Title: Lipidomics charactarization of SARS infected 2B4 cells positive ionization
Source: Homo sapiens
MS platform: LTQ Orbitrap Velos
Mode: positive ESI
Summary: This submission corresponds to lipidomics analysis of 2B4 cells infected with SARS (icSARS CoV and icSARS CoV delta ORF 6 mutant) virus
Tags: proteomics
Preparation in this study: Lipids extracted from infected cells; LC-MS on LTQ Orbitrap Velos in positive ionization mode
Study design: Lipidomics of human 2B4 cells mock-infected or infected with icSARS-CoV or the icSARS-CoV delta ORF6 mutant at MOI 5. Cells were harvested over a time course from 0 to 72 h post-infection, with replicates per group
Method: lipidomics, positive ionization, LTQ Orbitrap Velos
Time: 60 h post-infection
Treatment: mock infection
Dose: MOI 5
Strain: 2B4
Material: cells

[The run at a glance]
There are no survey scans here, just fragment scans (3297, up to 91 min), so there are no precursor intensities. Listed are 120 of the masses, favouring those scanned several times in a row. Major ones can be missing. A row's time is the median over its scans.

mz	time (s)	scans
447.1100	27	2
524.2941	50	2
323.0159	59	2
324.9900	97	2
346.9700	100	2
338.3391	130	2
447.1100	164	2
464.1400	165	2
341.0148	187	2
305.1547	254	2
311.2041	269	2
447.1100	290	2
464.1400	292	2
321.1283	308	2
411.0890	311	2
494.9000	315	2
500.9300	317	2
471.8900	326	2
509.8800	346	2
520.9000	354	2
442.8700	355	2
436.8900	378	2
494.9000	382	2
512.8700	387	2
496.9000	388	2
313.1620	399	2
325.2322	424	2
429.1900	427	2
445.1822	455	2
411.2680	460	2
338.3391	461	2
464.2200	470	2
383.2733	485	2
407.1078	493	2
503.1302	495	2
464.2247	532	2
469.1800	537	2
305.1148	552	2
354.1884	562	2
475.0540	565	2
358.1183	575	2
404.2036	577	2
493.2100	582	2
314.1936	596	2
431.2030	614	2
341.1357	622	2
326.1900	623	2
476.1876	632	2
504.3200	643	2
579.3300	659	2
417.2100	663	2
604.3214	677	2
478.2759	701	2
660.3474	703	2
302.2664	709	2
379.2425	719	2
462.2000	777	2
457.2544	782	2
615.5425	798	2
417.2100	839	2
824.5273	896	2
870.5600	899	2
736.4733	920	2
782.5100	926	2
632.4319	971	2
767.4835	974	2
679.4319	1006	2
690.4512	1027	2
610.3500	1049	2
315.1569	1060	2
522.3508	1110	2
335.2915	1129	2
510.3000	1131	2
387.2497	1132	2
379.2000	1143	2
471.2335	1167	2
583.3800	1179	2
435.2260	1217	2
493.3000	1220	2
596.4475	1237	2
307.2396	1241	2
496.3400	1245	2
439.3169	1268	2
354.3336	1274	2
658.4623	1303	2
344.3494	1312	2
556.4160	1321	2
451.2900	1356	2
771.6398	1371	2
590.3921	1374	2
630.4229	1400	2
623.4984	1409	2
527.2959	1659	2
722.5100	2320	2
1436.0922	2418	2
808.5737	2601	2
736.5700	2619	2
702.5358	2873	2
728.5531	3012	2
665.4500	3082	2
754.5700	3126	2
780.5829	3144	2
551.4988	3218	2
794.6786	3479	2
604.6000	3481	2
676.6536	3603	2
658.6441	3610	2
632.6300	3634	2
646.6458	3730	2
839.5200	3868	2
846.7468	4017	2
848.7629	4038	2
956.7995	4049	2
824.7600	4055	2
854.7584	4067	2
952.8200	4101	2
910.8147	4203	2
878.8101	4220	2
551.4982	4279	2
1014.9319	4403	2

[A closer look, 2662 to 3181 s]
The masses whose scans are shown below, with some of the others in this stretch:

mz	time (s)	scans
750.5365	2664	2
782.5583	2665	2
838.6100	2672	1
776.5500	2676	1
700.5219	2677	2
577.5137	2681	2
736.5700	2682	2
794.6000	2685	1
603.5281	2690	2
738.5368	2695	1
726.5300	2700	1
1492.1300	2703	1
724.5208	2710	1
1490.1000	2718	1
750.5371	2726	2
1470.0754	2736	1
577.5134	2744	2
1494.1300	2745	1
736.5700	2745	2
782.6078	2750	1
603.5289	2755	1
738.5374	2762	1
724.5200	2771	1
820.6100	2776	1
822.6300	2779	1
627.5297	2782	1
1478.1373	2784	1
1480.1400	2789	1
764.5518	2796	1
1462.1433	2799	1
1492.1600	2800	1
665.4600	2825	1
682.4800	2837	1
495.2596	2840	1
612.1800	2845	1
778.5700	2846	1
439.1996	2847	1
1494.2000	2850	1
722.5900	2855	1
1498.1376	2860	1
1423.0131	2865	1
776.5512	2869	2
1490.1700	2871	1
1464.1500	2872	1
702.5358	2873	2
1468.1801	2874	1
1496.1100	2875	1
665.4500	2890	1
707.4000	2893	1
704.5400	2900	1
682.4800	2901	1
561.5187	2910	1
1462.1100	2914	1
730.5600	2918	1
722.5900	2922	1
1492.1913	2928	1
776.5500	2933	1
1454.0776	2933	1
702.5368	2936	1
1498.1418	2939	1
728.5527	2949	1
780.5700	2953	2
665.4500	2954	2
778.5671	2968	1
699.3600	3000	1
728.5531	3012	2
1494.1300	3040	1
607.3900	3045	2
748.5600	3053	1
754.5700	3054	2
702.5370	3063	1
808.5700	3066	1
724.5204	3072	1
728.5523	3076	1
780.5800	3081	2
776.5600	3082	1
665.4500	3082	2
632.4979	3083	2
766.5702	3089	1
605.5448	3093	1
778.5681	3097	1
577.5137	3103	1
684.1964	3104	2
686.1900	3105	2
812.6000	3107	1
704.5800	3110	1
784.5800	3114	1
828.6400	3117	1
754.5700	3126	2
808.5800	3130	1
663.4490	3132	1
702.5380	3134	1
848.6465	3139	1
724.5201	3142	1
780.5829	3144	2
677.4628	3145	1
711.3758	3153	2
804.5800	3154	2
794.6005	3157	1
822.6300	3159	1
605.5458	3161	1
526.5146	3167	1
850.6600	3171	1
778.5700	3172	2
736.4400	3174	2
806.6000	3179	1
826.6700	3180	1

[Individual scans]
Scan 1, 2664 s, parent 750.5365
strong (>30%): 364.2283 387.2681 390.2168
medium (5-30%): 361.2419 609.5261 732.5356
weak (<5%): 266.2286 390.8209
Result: Composition C43H77NO7P+; not identified further. (p = 0.92). Class: Glycerophospholipids. This scan alone may not settle the call.
Peaks: 390.2168 C22H33NO3P+

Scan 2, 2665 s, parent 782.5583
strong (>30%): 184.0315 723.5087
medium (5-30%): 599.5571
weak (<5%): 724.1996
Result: Composition C42H82NNaO8P+; not identified further. This scan alone may not settle the call. Some main peaks are unassigned, so the spectrum may be mixed.

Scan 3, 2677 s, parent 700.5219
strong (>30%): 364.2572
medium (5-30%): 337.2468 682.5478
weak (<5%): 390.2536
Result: Ion formula probably C39H75NO7P+. (p = 0.80). Class: Glycerophospholipids.
Peaks: 337.2468 C17H38O4P+; 364.2572 C18H39NO4P+

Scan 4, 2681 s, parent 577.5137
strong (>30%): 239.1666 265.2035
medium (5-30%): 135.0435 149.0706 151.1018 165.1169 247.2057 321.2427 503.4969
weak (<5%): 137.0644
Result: Composition C37H69O4+; not identified further. This scan alone may not settle the call.

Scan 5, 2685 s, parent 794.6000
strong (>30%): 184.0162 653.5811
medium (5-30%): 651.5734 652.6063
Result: Ion formula probably C46H85NO7P+. This scan alone may not settle the call. (p = 0.73).
Peaks: 653.5811 C44H77O3+

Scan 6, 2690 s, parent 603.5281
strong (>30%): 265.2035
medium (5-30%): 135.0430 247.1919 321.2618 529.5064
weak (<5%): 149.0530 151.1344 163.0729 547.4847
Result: Ion formula probably C39H71O4+. This scan alone may not settle the call.

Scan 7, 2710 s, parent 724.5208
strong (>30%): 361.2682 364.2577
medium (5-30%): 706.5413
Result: Ion formula probably C41H75NO7P+. (p = 0.88). Class: Glycerophospholipids.
Peaks: 364.2577 C18H39NO4P+

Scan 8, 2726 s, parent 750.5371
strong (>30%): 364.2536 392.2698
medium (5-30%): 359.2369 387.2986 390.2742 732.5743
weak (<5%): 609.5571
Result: Ion formula probably C43H77NO7P+. (p = 0.80). Class: Glycerophospholipids.
Peaks: 387.2986 C22H44O3P+; 390.2742 C20H41NO4P+; 609.5571 C42H73O2+

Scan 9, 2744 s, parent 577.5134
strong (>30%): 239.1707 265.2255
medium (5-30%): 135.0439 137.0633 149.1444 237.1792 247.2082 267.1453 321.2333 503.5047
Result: Composition C37H69O4+; not identified further. This scan alone may not settle the call.

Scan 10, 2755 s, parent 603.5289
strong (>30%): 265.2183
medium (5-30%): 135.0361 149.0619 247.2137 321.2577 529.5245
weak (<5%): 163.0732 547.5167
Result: Ion formula probably C39H71O4+. This scan alone may not settle the call.

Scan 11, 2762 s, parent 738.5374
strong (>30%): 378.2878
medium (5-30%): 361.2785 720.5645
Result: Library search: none. Formula candidates: C42H77NO7P+, score 0.55. If right, neutral C42H76NO7P, [M+H]+.

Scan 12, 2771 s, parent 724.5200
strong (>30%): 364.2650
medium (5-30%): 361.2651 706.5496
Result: Ion formula probably C41H75NO7P+. This scan alone may not settle the call.

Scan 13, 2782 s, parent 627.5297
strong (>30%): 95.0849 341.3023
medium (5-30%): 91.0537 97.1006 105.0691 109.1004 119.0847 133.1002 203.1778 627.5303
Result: Ion C41H71O4+, likely [M+H-H2O]+ of C41H72O5; structure open. (p = 0.95). Class: Glycerolipids.
Peaks: 91.0537 C7H7+; 95.0849 C7H11+; 97.1006 C7H13+; 105.0691 C8H9+; 109.1004 C8H13+; 119.0847 C9H11+; 133.1002 C10H13+; 203.1778 C15H23+; 341.3023 C21H41O3+; 627.5303 C41H71O4+ precursor

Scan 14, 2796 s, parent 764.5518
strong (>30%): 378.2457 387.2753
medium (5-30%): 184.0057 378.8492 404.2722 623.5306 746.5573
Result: Ion formula probably C44H79NO7P+. This scan alone may not settle the call.

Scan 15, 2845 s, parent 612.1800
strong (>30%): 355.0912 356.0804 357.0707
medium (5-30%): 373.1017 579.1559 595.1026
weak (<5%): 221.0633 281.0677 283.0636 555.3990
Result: Likely siloxane background ion. This scan alone may not settle the call. (p = 0.93)

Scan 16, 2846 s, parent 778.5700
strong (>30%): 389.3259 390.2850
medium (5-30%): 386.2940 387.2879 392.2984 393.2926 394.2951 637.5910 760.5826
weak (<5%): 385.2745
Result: Ion formula probably C45H81NO7P+. This scan alone may not settle the call.

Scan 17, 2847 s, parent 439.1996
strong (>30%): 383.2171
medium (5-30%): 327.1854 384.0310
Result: Ion formula probably C26H32O4P+. This scan alone may not settle the call.

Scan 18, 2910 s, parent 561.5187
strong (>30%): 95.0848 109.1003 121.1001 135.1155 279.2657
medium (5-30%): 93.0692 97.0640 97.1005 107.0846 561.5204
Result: Ion formula probably C37H69O3+. (p = 0.87).
Peaks: 93.0692 C7H9+; 95.0848 C7H11+; 97.0640 C6H9O+; 97.1005 C7H13+; 107.0846 C8H11+; 109.1003 C8H13+; 121.1001 C9H13+; 135.1155 C10H15+; 279.2657 C19H35O+; 561.5204 C37H69O3+ precursor

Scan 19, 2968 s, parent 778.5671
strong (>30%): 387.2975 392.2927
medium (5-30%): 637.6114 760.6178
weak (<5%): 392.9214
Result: Composition C45H81NO7P+; not identified further. (p = 0.96). Class: Glycerophospholipids.
Peaks: 392.2927 C27H38NO+

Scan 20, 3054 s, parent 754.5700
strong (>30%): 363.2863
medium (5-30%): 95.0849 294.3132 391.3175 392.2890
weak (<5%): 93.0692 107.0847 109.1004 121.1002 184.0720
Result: Composition C43H81NO7P+; not identified further. (p = 1.00). Class: Glycerophospholipids.
Peaks: 95.0849 C7H11+; 121.1002 C9H13+; 294.3132 C20H40N+; 363.2863 C23H39O3+; 391.3175 C25H43O3+; 392.2890 C20H43NO4P+

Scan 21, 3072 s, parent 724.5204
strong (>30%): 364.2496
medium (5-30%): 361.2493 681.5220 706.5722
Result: Ion formula probably C41H75NO7P+. (p = 0.88). Class: Glycerophospholipids. This scan alone may not settle the call.
Peaks: 361.2493 C26H33O+

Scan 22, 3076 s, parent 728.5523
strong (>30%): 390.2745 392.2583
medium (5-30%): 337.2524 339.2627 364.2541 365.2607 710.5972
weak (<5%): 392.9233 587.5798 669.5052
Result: Ion formula probably C41H79NO7P+. This scan alone may not settle the call.

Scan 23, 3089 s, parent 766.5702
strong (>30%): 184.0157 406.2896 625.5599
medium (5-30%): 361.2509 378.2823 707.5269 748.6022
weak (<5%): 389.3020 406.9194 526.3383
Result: Ion formula probably C44H81NO7P+. This scan alone may not settle the call.

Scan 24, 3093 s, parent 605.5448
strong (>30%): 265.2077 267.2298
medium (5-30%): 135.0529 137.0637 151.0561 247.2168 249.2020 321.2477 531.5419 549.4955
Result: Ion formula probably C39H73O4+. This scan alone may not settle the call.

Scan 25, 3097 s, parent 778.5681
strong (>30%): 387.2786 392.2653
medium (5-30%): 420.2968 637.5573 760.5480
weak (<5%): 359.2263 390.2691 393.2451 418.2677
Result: Composition C45H81NO7P+; not identified further. (p = 0.97). Class: Glycerophospholipids. This scan alone may not settle the call.
Peaks: 418.2677 C21H41NO5P+

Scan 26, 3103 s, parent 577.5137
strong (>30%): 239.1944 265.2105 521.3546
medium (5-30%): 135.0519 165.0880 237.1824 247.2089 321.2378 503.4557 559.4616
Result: Composition C37H69O4+; not identified further. This scan alone may not settle the call.

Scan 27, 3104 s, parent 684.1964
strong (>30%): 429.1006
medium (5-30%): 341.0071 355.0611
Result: Likely siloxane background ion. This scan alone may not settle the call. (p = 0.93)

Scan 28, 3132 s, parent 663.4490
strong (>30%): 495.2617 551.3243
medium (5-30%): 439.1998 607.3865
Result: [M+H]+, C42H63O4P, CC(C)(C)c1ccc(OP(=O)(Oc2ccc(C(C)(C)C)cc2C(C)(C)C)Oc2ccc(C(C)(C)C)cc2C(C)(C)C)c(C(C)(C)C)c1, Tris(2,4-di-tert-butylphenyl)phosphate [level 2].
Peaks: 439.1998 C26H32O4P+; 495.2617 C30H40O4P+; 551.3243 C34H48O4P+; 607.3865 C38H56O4P+ (loss of C4H8)

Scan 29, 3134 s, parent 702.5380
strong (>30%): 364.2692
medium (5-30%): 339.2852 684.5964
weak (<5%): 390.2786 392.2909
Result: Ion formula probably C39H77NO7P+.

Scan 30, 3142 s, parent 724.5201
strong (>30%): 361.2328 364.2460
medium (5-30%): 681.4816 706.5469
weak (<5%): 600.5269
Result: Ion formula probably C41H75NO7P+. This scan alone may not settle the call. (p = 0.84).
Peaks: 364.2460 C21H34NO4+; 681.4816 C39H70O7P+ (loss of C2H5N)

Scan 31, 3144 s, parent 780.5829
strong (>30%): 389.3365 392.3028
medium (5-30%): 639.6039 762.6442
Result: Composition C45H83NO7P+; not identified further. (p = 0.92). Class: Glycerophospholipids. This scan alone may not settle the call.
Peaks: 639.6039 C44H79O2+

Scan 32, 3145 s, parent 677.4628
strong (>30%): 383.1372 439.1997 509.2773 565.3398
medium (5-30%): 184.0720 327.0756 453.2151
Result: Ion formula probably C43H66O4P+. (p = 0.52).
Peaks: 327.0756 C18H16O4P+; 383.1372 C22H24O4P+; 439.1997 C26H32O4P+; 453.2151 C27H34O4P+; 509.2773 C31H42O4P+; 565.3398 C35H50O4P+

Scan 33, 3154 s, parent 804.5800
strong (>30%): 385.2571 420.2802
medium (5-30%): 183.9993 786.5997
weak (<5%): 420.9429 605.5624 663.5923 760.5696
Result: Composition C47H83NO7P+; not identified further. This scan alone may not settle the call.

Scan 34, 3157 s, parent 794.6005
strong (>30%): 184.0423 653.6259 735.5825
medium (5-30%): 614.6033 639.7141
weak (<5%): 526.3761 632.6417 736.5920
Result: Ion formula probably C46H85NO7P+. This scan alone may not settle the call.

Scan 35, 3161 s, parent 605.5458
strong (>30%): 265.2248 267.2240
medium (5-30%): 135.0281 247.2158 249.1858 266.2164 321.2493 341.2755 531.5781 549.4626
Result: Composition C39H73O4+; not identified further. This scan alone may not settle the call.

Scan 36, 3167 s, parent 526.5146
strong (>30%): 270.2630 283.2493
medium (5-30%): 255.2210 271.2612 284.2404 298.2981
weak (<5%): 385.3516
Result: Composition C33H68NO3+; not identified further. This scan alone may not settle the call.

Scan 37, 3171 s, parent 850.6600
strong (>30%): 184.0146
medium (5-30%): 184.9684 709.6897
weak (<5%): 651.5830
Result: Tentatively the lipid PC 42:3 (C50H94NO8P, [M+H-H2O]+). This scan alone may not settle the call. (p = 0.67).
Peaks: 184.0146 C7H7NO3P+

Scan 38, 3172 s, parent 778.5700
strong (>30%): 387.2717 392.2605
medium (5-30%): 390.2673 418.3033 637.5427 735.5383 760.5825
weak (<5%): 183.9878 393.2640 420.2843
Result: Ion formula probably C45H81NO7P+.

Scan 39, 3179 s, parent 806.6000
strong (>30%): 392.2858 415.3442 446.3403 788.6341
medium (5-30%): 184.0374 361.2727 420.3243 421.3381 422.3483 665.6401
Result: Ion formula probably C47H85NO7P+.

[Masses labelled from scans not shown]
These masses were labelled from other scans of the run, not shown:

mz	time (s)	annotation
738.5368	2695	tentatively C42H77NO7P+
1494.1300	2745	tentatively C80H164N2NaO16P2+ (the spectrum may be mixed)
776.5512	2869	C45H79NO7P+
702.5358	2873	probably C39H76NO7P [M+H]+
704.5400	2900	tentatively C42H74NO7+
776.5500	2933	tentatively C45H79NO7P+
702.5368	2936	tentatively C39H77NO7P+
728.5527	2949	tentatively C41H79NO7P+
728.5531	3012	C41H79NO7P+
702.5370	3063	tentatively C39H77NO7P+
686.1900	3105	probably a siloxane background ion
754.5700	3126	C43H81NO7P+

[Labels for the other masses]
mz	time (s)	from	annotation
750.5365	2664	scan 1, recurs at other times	probably C43H77NO7P+ (perhaps background, or a peak's tail)
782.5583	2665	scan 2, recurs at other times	probably C42H82NNaO8P+ (the spectrum may be mixed) (perhaps background, or a peak's tail)
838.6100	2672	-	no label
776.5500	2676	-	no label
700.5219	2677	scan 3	tentatively C39H75NO7P+
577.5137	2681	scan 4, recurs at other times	probably C37H69O4+ (perhaps background, or a peak's tail)
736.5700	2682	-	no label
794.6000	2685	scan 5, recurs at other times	tentatively C46H85NO7P+ (perhaps background, or a peak's tail)
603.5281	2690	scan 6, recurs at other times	tentatively C39H71O4+ (perhaps background, or a peak's tail)
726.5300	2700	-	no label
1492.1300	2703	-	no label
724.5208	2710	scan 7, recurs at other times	tentatively C41H75NO7P+ (perhaps background, or a peak's tail)
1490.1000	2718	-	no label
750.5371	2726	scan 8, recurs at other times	tentatively C43H77NO7P+ (perhaps background, or a peak's tail)
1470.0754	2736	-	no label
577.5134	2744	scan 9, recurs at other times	probably C37H69O4+ (perhaps background, or a peak's tail)
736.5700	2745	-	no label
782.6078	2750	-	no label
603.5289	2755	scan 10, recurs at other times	tentatively C39H71O4+ (perhaps background, or a peak's tail)
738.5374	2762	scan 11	no label
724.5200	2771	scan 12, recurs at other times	tentatively C41H75NO7P+ (perhaps background, or a peak's tail)
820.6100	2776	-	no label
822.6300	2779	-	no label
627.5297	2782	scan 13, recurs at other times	probably C41H72O5 [M+H-H2O]+ (perhaps background, or a peak's tail)
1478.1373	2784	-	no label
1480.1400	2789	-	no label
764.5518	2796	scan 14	tentatively C44H79NO7P+
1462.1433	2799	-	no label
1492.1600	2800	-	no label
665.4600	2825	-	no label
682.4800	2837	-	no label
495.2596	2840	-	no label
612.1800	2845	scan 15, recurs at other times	probably a siloxane background ion (perhaps background, or a peak's tail)
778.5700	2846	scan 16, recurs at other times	tentatively C45H81NO7P+ (perhaps background, or a peak's tail)
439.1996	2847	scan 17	tentatively C26H32O4P+
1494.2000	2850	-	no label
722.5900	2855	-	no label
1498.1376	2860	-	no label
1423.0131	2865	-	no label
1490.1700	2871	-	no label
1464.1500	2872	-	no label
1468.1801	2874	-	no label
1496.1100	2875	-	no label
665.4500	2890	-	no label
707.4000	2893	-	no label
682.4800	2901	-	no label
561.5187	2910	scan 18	tentatively C37H69O3+
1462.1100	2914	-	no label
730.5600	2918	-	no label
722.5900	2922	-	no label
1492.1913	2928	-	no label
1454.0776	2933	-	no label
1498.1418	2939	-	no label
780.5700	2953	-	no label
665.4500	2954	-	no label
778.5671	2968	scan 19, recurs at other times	C45H81NO7P+ (perhaps background, or a peak's tail)
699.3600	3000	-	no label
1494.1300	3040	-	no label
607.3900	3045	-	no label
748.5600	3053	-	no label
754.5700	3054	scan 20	C43H81NO7P+
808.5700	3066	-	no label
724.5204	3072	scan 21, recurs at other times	tentatively C41H75NO7P+ (perhaps background, or a peak's tail)
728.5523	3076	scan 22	tentatively C41H79NO7P+
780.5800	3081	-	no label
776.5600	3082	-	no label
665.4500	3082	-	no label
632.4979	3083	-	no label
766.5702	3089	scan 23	tentatively C44H81NO7P+
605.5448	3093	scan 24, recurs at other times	tentatively C39H73O4+ (perhaps background, or a peak's tail)
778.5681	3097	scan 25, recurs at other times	probably C45H81NO7P+ (perhaps background, or a peak's tail)
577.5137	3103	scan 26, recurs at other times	probably C37H69O4+ (perhaps background, or a peak's tail)
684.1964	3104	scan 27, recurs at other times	probably a siloxane background ion (perhaps background, or a peak's tail)
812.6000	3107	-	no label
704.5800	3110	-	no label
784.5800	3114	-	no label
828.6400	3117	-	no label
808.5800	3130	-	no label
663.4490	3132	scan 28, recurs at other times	putatively Tris(2,4-di-tert-butylphenyl)phosphate, C42H63O4P [M+H]+, usually a lab contaminant (perhaps background, or a peak's tail)
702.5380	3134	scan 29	tentatively C39H77NO7P+
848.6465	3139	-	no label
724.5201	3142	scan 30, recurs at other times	tentatively C41H75NO7P+ (perhaps background, or a peak's tail)
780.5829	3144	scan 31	probably C45H83NO7P+
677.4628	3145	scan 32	tentatively C43H66O4P+
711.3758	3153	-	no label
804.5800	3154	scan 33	probably C47H83NO7P+
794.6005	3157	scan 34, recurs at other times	tentatively C46H85NO7P+ (perhaps background, or a peak's tail)
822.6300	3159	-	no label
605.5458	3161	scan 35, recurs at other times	probably C39H73O4+ (perhaps background, or a peak's tail)
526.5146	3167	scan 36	probably C33H68NO3+
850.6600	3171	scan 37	tentatively PC 42:3, C50H94NO8P [M+H-H2O]+
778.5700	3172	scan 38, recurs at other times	tentatively C45H81NO7P+ (perhaps background, or a peak's tail)
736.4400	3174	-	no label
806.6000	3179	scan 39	tentatively C47H85NO7P+
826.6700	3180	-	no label